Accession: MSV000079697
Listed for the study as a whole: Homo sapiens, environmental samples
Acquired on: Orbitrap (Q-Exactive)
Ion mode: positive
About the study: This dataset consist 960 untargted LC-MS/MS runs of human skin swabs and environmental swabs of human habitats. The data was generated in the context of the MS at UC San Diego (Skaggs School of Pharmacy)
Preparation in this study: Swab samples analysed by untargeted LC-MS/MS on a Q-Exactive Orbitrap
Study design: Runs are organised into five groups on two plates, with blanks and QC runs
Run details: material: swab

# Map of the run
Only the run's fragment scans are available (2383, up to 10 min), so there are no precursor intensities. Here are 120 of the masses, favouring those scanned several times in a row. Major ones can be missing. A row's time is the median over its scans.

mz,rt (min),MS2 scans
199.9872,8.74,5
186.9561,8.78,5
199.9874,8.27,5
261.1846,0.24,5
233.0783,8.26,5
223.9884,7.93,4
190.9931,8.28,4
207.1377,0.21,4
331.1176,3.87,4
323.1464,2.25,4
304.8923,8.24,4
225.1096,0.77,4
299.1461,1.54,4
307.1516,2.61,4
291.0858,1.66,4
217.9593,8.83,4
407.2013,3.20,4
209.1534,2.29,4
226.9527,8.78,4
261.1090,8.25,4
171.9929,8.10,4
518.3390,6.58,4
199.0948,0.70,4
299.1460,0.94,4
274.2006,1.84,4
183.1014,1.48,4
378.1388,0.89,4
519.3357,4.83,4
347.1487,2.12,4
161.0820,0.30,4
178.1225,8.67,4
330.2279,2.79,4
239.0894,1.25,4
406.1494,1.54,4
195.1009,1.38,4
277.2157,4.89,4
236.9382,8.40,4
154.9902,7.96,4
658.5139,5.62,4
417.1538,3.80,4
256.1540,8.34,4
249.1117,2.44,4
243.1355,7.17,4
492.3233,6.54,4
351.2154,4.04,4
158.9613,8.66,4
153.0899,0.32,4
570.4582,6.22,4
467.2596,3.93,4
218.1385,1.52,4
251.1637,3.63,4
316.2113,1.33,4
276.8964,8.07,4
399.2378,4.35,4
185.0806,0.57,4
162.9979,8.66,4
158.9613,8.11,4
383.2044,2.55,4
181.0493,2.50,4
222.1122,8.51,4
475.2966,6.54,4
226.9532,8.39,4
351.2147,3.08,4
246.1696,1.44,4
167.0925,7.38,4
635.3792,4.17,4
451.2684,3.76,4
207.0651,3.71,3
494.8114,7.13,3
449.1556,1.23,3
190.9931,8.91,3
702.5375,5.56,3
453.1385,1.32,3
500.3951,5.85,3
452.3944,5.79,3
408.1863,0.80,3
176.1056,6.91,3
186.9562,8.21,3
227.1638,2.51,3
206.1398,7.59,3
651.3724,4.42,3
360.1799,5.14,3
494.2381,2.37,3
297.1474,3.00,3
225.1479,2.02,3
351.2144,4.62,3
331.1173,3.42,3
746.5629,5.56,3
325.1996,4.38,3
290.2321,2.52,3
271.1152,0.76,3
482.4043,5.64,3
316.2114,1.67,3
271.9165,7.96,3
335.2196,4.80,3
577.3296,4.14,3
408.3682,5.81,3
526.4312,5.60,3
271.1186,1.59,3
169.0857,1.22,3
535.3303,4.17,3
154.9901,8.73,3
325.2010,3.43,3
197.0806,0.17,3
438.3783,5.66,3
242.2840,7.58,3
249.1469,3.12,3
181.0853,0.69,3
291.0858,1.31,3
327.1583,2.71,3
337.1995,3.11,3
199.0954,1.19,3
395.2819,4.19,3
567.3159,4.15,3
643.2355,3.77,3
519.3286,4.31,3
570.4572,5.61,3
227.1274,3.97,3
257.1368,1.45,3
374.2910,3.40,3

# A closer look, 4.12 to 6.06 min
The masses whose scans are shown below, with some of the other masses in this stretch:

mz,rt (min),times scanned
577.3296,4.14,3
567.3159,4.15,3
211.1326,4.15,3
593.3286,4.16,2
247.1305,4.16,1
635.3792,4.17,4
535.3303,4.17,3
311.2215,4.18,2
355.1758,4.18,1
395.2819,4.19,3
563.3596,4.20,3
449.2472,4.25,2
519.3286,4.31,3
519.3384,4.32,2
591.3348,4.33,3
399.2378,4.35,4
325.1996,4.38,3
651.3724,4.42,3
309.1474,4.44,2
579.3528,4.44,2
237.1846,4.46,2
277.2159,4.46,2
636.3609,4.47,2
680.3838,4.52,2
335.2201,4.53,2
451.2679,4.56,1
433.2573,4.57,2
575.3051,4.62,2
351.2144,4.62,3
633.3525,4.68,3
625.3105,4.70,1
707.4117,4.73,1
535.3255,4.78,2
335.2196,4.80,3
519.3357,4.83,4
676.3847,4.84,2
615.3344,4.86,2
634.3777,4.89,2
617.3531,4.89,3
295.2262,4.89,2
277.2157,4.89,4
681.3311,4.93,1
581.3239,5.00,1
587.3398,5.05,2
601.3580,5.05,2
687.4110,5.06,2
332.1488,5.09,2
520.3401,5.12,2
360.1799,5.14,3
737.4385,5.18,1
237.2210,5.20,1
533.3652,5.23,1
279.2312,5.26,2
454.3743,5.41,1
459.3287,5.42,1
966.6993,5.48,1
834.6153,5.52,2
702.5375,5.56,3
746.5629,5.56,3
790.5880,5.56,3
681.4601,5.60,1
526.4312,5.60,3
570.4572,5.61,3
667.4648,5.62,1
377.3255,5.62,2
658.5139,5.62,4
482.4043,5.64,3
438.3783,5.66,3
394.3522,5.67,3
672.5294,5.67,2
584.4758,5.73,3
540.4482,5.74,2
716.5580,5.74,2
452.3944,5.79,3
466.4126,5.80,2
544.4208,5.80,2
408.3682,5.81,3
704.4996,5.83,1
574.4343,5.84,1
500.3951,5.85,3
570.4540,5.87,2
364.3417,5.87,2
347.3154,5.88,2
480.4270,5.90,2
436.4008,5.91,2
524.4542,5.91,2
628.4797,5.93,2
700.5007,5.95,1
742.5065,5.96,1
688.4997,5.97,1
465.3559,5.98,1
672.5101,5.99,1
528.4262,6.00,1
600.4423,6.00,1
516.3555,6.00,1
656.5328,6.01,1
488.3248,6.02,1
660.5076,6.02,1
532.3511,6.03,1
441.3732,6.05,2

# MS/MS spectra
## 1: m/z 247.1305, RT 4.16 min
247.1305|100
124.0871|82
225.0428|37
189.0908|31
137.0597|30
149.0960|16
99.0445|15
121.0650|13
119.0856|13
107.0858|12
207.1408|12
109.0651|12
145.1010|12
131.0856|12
Composition C13H20NaO3+; not identified further. Another ion of the same compound would help confirm this.
Assigned peaks: 247.1305: C13H20NaO3+ (precursor); 145.1010: C11H13+; 137.0597: C8H9O2+; 131.0856: C10H11+; 121.0650: C8H9O+; 119.0856: C9H11+; 109.0651: C7H9O+; 107.0858: C8H11+; 99.0445: C5H7O2+

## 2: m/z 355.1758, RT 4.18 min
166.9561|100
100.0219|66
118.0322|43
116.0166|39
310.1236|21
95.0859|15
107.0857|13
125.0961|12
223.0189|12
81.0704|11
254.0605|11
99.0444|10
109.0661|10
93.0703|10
By mass alone: 107.0857 C8H11+, 99.0444 C5H7O2+, 95.0859 C7H11+, 93.0703 C7H9+, 81.0704 C6H9+.

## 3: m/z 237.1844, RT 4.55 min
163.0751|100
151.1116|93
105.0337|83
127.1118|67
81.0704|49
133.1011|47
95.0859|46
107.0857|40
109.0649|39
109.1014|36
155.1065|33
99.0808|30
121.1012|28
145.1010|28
Ion C15H25O2+, likely [M+H]+ of C15H24O2; structure open.
Assigned peaks: 155.1065: C9H15O2+; 151.1116: C10H15O+; 127.1118: C8H15O+; 109.1014: C8H13+; 109.0649: C7H9O+; 107.0857: C8H11+; 105.0337: C7H5O+; 99.0808: C6H11O+; 95.0859: C7H11+; 81.0704: C6H9+

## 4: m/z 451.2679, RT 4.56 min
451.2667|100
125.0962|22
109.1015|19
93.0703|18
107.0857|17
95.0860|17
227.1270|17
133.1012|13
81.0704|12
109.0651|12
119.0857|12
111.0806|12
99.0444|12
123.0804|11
Tentative composition C25H39O7+. This scan alone may not settle the call.
Assigned peaks: 451.2667: C25H39O7+ (precursor); 227.1270: C12H19O4+; 119.0857: C9H11+; 111.0806: C7H11O+; 109.1015: C8H13+; 109.0651: C7H9O+; 107.0857: C8H11+; 99.0444: C5H7O2+; 95.0860: C7H11+; 93.0703: C7H9+; 81.0704: C6H9+

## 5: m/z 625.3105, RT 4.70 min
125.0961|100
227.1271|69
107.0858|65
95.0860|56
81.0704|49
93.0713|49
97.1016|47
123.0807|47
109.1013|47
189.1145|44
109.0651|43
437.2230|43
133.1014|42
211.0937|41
By mass alone: 109.1013 C8H13+, 109.0651 C7H9O+, 107.0858 C8H11+, 97.1016 C7H13+, 95.0860 C7H11+, 81.0704 C6H9+.

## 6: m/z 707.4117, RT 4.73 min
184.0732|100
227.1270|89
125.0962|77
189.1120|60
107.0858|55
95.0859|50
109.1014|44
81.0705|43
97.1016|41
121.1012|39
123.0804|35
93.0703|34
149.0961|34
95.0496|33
By mass alone: 109.1014 C8H13+, 107.0858 C8H11+, 97.1016 C7H13+, 95.0859 C7H11+, 95.0496 C6H7O+, 93.0703 C7H9+, 81.0705 C6H9+. Tentative formulas, best first: C40H60NaO9+ 0.16.

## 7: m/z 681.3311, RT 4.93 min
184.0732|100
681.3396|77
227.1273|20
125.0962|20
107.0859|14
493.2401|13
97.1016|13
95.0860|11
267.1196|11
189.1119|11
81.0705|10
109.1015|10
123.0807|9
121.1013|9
By mass alone: 109.1015 C8H13+, 107.0859 C8H11+, 97.1016 C7H13+, 95.0860 C7H11+, 81.0705 C6H9+.

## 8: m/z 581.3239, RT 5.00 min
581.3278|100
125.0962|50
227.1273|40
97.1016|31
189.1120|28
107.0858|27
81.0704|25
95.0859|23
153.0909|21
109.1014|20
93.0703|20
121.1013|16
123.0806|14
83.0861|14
By mass alone: 109.1014 C8H13+, 107.0858 C8H11+, 97.1016 C7H13+, 95.0859 C7H11+, 93.0703 C7H9+, 83.0861 C6H11+, 81.0704 C6H9+. Tentative formulas, best first: C38H45O5+ 0.17.

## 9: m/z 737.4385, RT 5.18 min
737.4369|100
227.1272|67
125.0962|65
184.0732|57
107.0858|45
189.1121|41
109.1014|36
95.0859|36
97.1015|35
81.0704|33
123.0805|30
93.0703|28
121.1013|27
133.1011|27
Tentative formulas, best first: C40H66O10P+ 0.52. If right, neutral C40H65O10P, [M+H]+. Under C40H66O10P+: assigned ions: 227.1272 C12H19O4+, 189.1121 C9H17O4+, 109.1014 C8H13+, 107.0858 C8H11+, 97.1015 C7H13+, 95.0859 C7H11+, 93.0703 C7H9+, 81.0704 C6H9+.

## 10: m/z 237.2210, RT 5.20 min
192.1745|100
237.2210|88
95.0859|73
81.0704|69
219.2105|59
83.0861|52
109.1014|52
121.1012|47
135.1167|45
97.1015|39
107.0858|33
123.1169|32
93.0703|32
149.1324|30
Composition C16H29O+; not identified further.
Assigned peaks: 237.2210: C16H29O+ (precursor); 219.2105: C16H27+; 149.1324: C11H17+; 135.1167: C10H15+; 123.1169: C9H15+; 109.1014: C8H13+; 107.0858: C8H11+; 97.1015: C7H13+; 95.0859: C7H11+; 93.0703: C7H9+; 83.0861: C6H11+; 81.0704: C6H9+

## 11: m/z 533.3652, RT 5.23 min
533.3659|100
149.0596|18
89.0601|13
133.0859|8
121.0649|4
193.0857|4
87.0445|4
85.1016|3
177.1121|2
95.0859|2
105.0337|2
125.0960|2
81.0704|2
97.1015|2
Ion C26H54NaO9+, likely [M+Na]+ of C26H54O9; structure open. Likely class: Organooxygen compounds. Another ion of the same compound would help confirm this.
Assigned peaks: 533.3659: C26H54NaO9+ (precursor); 193.0857: C11H13O3+; 177.1121: C8H17O4+; 149.0596: C9H9O2+; 121.0649: C8H9O+; 105.0337: C7H5O+; 97.1015: C7H13+; 95.0859: C7H11+; 89.0601: C4H9O2+; 87.0445: C4H7O2+; 85.1016: C6H13+; 81.0704: C6H9+

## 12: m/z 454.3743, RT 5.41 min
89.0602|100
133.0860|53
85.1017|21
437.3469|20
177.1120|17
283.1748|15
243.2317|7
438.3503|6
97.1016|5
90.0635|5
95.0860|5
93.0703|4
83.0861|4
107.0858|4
[M+NH4]+ of C23H48O7; a weak lead is CCCCCCCCCCCOCCOCCOCCOCCOCCOCCO or something close to it. Likely class: Organooxygen compounds.
Assigned peaks: 437.3469: C23H49O7+; 283.1748: C12H27O7+; 243.2317: C15H31O2+; 177.1120: C8H17O4+; 107.0858: C8H11+; 97.1016: C7H13+; 95.0860: C7H11+; 93.0703: C7H9+; 89.0602: C4H9O2+; 85.1017: C6H13+; 83.0861: C6H11+

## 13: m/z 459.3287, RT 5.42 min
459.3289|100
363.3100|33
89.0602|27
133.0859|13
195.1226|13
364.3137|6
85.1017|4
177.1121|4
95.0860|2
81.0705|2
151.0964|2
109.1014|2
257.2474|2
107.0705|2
Elutes with scan 12, and together they fit one molecule, C23H48O7, as [M+NH4]+ there and [M+Na]+ here. So this ion is probably C23H48NaO7+.
Assigned peaks: 459.3289: C23H48NaO7+ (precursor); 363.3100: C20H43O5+; 257.2474: C16H33O2+; 195.1226: C8H19O5+; 177.1121: C8H17O4+; 151.0964: C6H15O4+; 109.1014: C8H13+; 107.0705: C4H11O3+; 95.0860: C7H11+; 89.0602: C4H9O2+; 85.1017: C6H13+; 81.0705: C6H9+

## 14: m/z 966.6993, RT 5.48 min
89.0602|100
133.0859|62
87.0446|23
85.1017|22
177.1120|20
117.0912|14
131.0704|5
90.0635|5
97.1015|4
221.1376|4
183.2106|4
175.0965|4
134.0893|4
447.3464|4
By mass alone: 131.0704 C6H11O3+, 117.0912 C6H13O2+, 89.0602 C4H9O2+, 87.0446 C4H7O2+, 85.1017 C6H13+. Often a marker: 89.0602 (polyethylene glycol unit); isomers are possible.

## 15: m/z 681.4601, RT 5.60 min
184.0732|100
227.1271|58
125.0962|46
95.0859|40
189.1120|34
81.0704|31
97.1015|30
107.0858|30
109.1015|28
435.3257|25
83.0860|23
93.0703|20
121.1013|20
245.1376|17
By mass alone: 109.1015 C8H13+, 107.0858 C8H11+, 97.1015 C7H13+, 95.0859 C7H11+, 93.0703 C7H9+, 83.0860 C6H11+, 81.0704 C6H9+. Tentative formulas, best first: C37H66N2O7P+ 0.14.

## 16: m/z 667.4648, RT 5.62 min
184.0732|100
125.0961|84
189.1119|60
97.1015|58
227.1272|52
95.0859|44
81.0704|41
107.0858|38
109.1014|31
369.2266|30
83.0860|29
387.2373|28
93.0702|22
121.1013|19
Tentative formulas, best first: C33H68N2O9P+ 0.56. If right, neutral C33H67N2O9P, [M+H]+. Under C33H68N2O9P+: fragments: 227.1272 C12H19O4+, 189.1119 C9H17O4+, 184.0732 C5H15NO4P+, 109.1014 C8H13+, 107.0858 C8H11+, 97.1015 C7H13+, 95.0859 C7H11+, 93.0702 C7H9+, 83.0860 C6H11+, 81.0704 C6H9+.

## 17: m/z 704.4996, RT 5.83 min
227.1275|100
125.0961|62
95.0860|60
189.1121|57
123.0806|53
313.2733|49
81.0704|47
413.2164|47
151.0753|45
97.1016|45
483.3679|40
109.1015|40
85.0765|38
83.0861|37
By mass alone: 109.1015 C8H13+, 97.1016 C7H13+, 95.0860 C7H11+, 85.0765 C4H9N2+, 83.0861 C6H11+, 81.0704 C6H9+.

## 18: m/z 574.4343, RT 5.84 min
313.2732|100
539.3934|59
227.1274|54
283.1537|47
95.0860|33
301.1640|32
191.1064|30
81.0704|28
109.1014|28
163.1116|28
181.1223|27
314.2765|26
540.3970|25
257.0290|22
By mass alone: 163.1116 C11H15O+, 109.1014 C8H13+, 95.0860 C7H11+, 81.0704 C6H9+.

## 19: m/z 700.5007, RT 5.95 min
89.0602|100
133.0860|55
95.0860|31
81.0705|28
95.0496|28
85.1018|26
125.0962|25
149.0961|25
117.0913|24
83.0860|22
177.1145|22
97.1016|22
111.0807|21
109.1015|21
Tentative composition C38H70NO10+. This scan alone may not settle the call.
Assigned peaks: 117.0913: C6H13O2+; 111.0807: C7H11O+; 109.1015: C8H13+; 97.1016: C7H13+; 95.0860: C7H11+; 95.0496: C6H7O+; 85.1018: C6H13+; 83.0860: C6H11+; 81.0705: C6H9+

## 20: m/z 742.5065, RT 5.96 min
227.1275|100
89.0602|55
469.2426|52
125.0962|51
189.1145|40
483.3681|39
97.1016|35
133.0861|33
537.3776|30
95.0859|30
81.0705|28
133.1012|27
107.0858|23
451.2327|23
By mass alone: 107.0858 C8H11+, 97.1016 C7H13+, 95.0859 C7H11+, 89.0602 C4H9O2+, 81.0705 C6H9+. Often a marker: 89.0602 (polyethylene glycol unit); isomers are possible. Tentative formulas, best first: C40H72NO11+ 0.16.

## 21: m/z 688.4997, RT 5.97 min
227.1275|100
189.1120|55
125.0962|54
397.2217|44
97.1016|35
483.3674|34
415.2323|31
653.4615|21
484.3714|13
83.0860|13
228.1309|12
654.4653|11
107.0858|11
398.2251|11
Tentative composition C37H70NO10+.
Assigned peaks: 653.4615: C37H65O9+; 483.3674: C28H51O6+; 415.2323: C21H35O8+; 227.1275: C12H19O4+; 189.1120: C9H17O4+; 107.0858: C8H11+; 97.1016: C7H13+; 83.0860: C6H11+

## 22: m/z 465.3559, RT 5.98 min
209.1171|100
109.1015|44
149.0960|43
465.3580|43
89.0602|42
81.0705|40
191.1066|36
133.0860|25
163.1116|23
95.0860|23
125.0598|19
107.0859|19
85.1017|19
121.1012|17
By mass alone: 163.1116 C11H15O+, 125.0598 C7H9O2+, 109.1015 C8H13+, 107.0859 C8H11+, 95.0860 C7H11+, 89.0602 C4H9O2+, 85.1017 C6H13+. Often a marker: 89.0602 (polyethylene glycol unit); isomers are possible.

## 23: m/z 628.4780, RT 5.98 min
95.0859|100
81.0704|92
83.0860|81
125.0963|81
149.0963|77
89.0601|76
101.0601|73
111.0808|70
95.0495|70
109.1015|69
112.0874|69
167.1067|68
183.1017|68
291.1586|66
Tentative composition C35H66NO8+.
Assigned peaks: 291.1586: C17H23O4+; 183.1017: C10H15O3+; 167.1067: C10H15O2+; 111.0808: C7H11O+; 109.1015: C8H13+; 101.0601: C5H9O2+; 95.0859: C7H11+; 95.0495: C6H7O+; 83.0860: C6H11+; 81.0704: C6H9+

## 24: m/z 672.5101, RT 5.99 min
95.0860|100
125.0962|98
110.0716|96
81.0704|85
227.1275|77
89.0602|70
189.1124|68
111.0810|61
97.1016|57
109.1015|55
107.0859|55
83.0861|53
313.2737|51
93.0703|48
By mass alone: 111.0810 C7H11O+, 110.0716 C5H8N3+, 109.1015 C8H13+, 107.0859 C8H11+, 97.1016 C7H13+, 95.0860 C7H11+, 93.0703 C7H9+, 89.0602 C4H9O2+, 83.0861 C6H11+, 81.0704 C6H9+. Often a marker: 110.0716 (histidine immonium), 89.0602 (polyethylene glycol unit); isomers are possible.

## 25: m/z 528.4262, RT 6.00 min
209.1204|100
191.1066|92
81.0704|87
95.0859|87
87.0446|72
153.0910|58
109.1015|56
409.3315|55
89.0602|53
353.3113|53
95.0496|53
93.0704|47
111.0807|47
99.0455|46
Tentative composition C30H58NO6+. This scan alone may not settle the call.
Assigned peaks: 409.3315: C25H45O4+; 209.1204: C15H15N+•; 191.1066: C12H15O2+; 111.0807: C7H11O+; 109.1015: C8H13+; 95.0859: C7H11+; 95.0496: C6H7O+; 93.0704: C7H9+; 87.0446: C4H7O2+; 81.0704: C6H9+

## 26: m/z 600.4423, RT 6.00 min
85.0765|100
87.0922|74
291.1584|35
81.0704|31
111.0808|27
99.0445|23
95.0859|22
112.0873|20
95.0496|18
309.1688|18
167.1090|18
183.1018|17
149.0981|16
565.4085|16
By mass alone: 112.0873 C5H10N3+, 111.0808 C7H11O+, 99.0445 C5H7O2+, 95.0859 C7H11+, 95.0496 C6H7O+, 87.0922 C4H11N2+, 85.0765 C4H9N2+, 81.0704 C6H9+.

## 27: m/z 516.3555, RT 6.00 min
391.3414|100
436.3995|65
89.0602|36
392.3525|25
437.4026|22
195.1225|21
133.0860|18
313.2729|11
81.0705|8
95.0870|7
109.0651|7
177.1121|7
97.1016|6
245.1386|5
Tentative composition C24H54NO8S+. This spectrum alone may not be enough to confirm it.
Assigned peaks: 391.3414: C22H47O5+; 245.1386: C12H21O5+; 195.1225: C8H19O5+; 177.1121: C8H17O4+; 109.0651: C7H9O+; 97.1016: C7H13+; 89.0602: C4H9O2+; 81.0705: C6H9+

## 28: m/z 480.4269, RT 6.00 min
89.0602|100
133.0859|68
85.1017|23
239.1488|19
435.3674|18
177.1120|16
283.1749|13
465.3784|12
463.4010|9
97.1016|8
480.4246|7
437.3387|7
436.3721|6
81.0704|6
[M+NH4]+ of C26H54O6; a weak lead is 2-[2-[2-[2-(2-hexadecoxyethoxy)ethoxy]ethoxy]ethoxy]ethanol, CCCCCCCCCCCCCCCCOCCOCCOCCOCCOCCO or something close to it.
Assigned peaks: 480.4246: C26H58NO6+ (precursor); 463.4010: C26H55O6+; 435.3674: C24H51O6+; 239.1488: C10H23O6+; 97.1016: C7H13+; 85.1017: C6H13+; 81.0704: C6H9+

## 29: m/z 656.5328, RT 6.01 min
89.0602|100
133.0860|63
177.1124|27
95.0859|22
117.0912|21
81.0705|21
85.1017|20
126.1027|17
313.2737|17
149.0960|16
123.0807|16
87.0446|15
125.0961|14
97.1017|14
Ion C34H74NO10+, likely [M+NH4]+ of C34H70O10; structure open. Likely class: Organooxygen compounds. This scan alone may not settle the call.
Assigned peaks: 313.2737: C19H37O3+; 117.0912: C6H13O2+; 97.1017: C7H13+; 95.0859: C7H11+; 87.0446: C4H7O2+; 85.1017: C6H13+; 81.0705: C6H9+
Ranked candidates for C34H70O10 [M+NH4]+: CCCCCCCCCCCCCCCCOCCOCCOCCOCCOCCOCCOCCOCCOCCO 0.37; not listed 0.63

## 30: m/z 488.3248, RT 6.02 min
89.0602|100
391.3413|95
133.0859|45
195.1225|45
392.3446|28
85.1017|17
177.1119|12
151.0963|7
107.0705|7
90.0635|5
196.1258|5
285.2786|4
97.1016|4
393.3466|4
Likely CCCCCCCCCCCCCCOCCOCCOCCOCCOS(=O)(=O)O or a close isomer (C22H46O8S, [M+NH4]+). Likely class: Organic sulfuric acids and derivatives.
Assigned peaks: 391.3413: C22H47O5+; 285.2786: C18H37O2+; 195.1225: C8H19O5+; 177.1119: C8H17O4+; 151.0963: C6H15O4+; 107.0705: C4H11O3+; 89.0602: C4H9O2+; 85.1017: C6H13+

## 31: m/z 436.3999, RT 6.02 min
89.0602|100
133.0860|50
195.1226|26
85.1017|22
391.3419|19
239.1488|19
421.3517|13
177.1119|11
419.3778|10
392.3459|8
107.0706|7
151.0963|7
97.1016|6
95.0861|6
Ion C24H54NO5+, likely [M+NH4]+ of C24H50O5; structure open.
Assigned peaks: 391.3419: C22H47O5+; 195.1226: C8H19O5+; 151.0963: C6H15O4+; 107.0706: C4H11O3+; 97.1016: C7H13+; 95.0861: C7H11+; 85.1017: C6H13+
Ranked candidates for C24H50O5 [M+NH4]+: 2-[2-[2-(2-hexadecoxyethoxy)ethoxy]ethoxy]ethanol, CCCCCCCCCCCCCCCCOCCOCCOCCOCCO 0.50; not listed 0.50

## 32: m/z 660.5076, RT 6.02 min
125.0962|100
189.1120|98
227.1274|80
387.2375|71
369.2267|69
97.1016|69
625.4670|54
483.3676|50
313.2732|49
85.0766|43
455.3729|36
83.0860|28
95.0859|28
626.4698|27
By mass alone: 97.1016 C7H13+, 95.0859 C7H11+, 85.0766 C4H9N2+, 83.0860 C6H11+.

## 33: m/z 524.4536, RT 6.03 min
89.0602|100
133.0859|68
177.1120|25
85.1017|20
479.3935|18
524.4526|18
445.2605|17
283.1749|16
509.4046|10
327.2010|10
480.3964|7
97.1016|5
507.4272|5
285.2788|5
Ion C28H62NO7+, likely [M+NH4]+ of C28H58O7; structure open.
Assigned peaks: 524.4526: C28H62NO7+ (precursor); 507.4272: C28H59O7+; 479.3935: C26H55O7+; 285.2788: C18H37O2+; 283.1749: C12H27O7+; 97.1016: C7H13+; 85.1017: C6H13+
Ranked candidates for C28H58O7 [M+NH4]+: CCCCCCCCCCCCCCCCOCCOCCOCCOCCOCCOCCO 0.50; not listed 0.50

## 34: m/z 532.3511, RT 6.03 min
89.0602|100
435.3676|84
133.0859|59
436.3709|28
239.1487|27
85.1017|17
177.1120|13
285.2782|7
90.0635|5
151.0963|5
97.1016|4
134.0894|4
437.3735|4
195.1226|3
[M+NH4]+ of C24H50O9S; a weak lead is CCCCCCCCCCCCCCOCCOCCOCCOCCOCCOS(=O)(=O)O or something close to it. Likely class: Organic sulfuric acids and derivatives.
Assigned peaks: 435.3676: C24H51O6+; 285.2782: C18H37O2+; 239.1487: C10H23O6+; 177.1120: C8H17O4+; 151.0963: C6H15O4+; 97.1016: C7H13+; 89.0602: C4H9O2+; 85.1017: C6H13+

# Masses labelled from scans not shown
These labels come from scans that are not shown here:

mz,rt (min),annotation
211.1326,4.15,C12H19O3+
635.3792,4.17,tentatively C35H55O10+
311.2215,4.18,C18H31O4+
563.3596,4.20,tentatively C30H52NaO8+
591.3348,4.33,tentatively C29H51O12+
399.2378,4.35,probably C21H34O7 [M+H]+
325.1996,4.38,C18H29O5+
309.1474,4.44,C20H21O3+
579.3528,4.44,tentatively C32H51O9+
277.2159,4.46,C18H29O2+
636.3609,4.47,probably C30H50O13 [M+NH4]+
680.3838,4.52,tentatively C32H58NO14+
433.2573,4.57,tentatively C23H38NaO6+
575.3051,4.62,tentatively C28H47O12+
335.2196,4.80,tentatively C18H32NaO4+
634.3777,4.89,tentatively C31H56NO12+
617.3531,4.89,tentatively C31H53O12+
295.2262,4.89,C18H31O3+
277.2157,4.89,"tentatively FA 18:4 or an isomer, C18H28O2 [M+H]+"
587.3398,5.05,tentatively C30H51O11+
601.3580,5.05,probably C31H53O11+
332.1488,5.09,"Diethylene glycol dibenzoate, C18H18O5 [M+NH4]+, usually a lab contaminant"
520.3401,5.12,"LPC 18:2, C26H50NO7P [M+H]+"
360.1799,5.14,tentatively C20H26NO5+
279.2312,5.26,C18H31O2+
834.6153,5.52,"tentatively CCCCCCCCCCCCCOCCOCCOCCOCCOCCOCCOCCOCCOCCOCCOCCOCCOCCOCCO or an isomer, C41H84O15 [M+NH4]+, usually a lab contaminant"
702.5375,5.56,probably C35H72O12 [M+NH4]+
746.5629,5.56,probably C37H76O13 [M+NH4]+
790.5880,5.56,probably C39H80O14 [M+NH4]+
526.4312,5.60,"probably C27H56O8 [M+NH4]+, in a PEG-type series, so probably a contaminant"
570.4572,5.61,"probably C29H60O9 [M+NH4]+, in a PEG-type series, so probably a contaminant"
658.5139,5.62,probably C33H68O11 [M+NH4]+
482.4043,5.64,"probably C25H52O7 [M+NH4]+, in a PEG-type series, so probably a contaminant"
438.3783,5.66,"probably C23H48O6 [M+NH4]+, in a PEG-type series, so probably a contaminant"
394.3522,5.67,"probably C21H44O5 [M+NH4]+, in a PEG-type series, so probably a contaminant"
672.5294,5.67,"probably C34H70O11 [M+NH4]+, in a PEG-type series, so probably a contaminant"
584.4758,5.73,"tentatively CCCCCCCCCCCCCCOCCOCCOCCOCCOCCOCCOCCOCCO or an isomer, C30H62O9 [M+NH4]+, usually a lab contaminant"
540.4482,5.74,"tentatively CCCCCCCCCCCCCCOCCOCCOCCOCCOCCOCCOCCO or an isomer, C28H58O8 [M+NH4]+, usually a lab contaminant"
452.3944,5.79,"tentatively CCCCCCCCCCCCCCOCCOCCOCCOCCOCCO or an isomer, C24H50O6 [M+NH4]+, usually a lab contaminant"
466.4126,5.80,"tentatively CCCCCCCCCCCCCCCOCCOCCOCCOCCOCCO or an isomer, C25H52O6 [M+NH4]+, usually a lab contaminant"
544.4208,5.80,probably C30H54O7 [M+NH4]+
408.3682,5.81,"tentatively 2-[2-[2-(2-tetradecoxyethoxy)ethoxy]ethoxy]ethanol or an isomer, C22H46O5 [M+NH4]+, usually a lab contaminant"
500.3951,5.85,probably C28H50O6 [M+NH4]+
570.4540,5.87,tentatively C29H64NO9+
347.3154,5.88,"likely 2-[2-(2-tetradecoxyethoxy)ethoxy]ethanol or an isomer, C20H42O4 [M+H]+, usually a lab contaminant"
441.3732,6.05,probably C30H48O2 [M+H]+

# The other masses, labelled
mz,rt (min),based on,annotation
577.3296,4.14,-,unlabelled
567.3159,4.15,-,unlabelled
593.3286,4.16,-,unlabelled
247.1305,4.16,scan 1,probably C13H20NaO3+
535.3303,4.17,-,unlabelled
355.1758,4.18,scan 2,unlabelled
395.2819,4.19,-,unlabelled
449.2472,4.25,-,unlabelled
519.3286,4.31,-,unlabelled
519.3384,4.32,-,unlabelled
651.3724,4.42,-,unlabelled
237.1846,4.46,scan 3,probably C15H24O2 [M+H]+
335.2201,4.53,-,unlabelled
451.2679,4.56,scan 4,tentatively C25H39O7+
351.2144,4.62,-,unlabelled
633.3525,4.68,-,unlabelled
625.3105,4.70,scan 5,unlabelled
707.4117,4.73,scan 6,unlabelled
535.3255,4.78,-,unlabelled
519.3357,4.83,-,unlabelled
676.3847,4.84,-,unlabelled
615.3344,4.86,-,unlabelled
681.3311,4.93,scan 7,unlabelled
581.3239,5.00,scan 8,unlabelled
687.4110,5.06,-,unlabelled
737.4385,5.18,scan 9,unlabelled
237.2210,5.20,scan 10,C16H29O+
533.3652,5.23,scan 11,probably C26H54O9 [M+Na]+
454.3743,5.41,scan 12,"tentatively CCCCCCCCCCCOCCOCCOCCOCCOCCOCCO or an isomer, C23H48O7 [M+NH4]+, usually a lab contaminant"
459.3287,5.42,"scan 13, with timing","probably [M+Na]+ of the molecule that gives 454.3743 (tentatively CCCCCCCCCCCOCCOCCOCCOCCOCCOCCO or an isomer), usually a lab contaminant"
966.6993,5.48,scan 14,unlabelled
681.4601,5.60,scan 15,unlabelled
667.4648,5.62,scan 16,unlabelled
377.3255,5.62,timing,"probably [M+H]+ of the molecule that gives 394.3522 (C21H44O5), in a PEG-type series, so probably a contaminant"
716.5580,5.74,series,"likely a PEG-type polymer or detergent, one of a series 44.026 Da apart in neutral mass"
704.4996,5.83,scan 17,unlabelled
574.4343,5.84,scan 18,unlabelled
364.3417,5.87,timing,"probably [M+NH4]+ of the molecule that gives 347.3154 (likely 2-[2-(2-tetradecoxyethoxy)ethoxy]ethanol or an isomer), usually a lab contaminant"
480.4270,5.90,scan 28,"tentatively 2-[2-[2-[2-(2-hexadecoxyethoxy)ethoxy]ethoxy]ethoxy]ethanol or an isomer, C26H54O6 [M+NH4]+, usually a lab contaminant"
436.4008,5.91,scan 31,probably C24H50O5 [M+NH4]+
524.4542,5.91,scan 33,probably C28H58O7 [M+NH4]+
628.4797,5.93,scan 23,tentatively C35H66NO8+
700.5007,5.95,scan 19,tentatively C38H70NO10+
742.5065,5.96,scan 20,unlabelled
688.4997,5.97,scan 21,tentatively C37H70NO10+
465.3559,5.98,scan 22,unlabelled
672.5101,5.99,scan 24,unlabelled
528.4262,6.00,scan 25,tentatively C30H58NO6+
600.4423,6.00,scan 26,unlabelled
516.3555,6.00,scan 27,tentatively C24H54NO8S+
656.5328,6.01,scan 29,probably C34H70O10 [M+NH4]+
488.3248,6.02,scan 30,"likely CCCCCCCCCCCCCCOCCOCCOCCOCCOS(=O)(=O)O or an isomer, C22H46O8S [M+NH4]+, usually a lab contaminant"
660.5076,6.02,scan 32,unlabelled
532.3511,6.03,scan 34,"tentatively CCCCCCCCCCCCCCOCCOCCOCCOCCOCCOS(=O)(=O)O or an isomer, C24H50O9S [M+NH4]+, usually a lab contaminant"

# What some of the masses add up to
- At 5.41 min, 2 masses probably come from one molecule, tentatively CCCCCCCCCCCOCCOCCOCCOCCOCCOCCO or an isomer (C23H48O7), usually a lab contaminant: 454.3743 [M+NH4]+ and 459.3287 [M+Na]+.
- At 5.67 min, 2 masses probably come from one molecule, C21H44O5, in a PEG-type series, so probably a contaminant: 394.3522 [M+NH4]+ and 377.3255 [M+H]+.
- At 5.88 min, 2 masses probably come from one molecule, likely 2-[2-(2-tetradecoxyethoxy)ethoxy]ethanol or an isomer (C20H42O4), usually a lab contaminant: 347.3154 [M+H]+ and 364.3417 [M+NH4]+.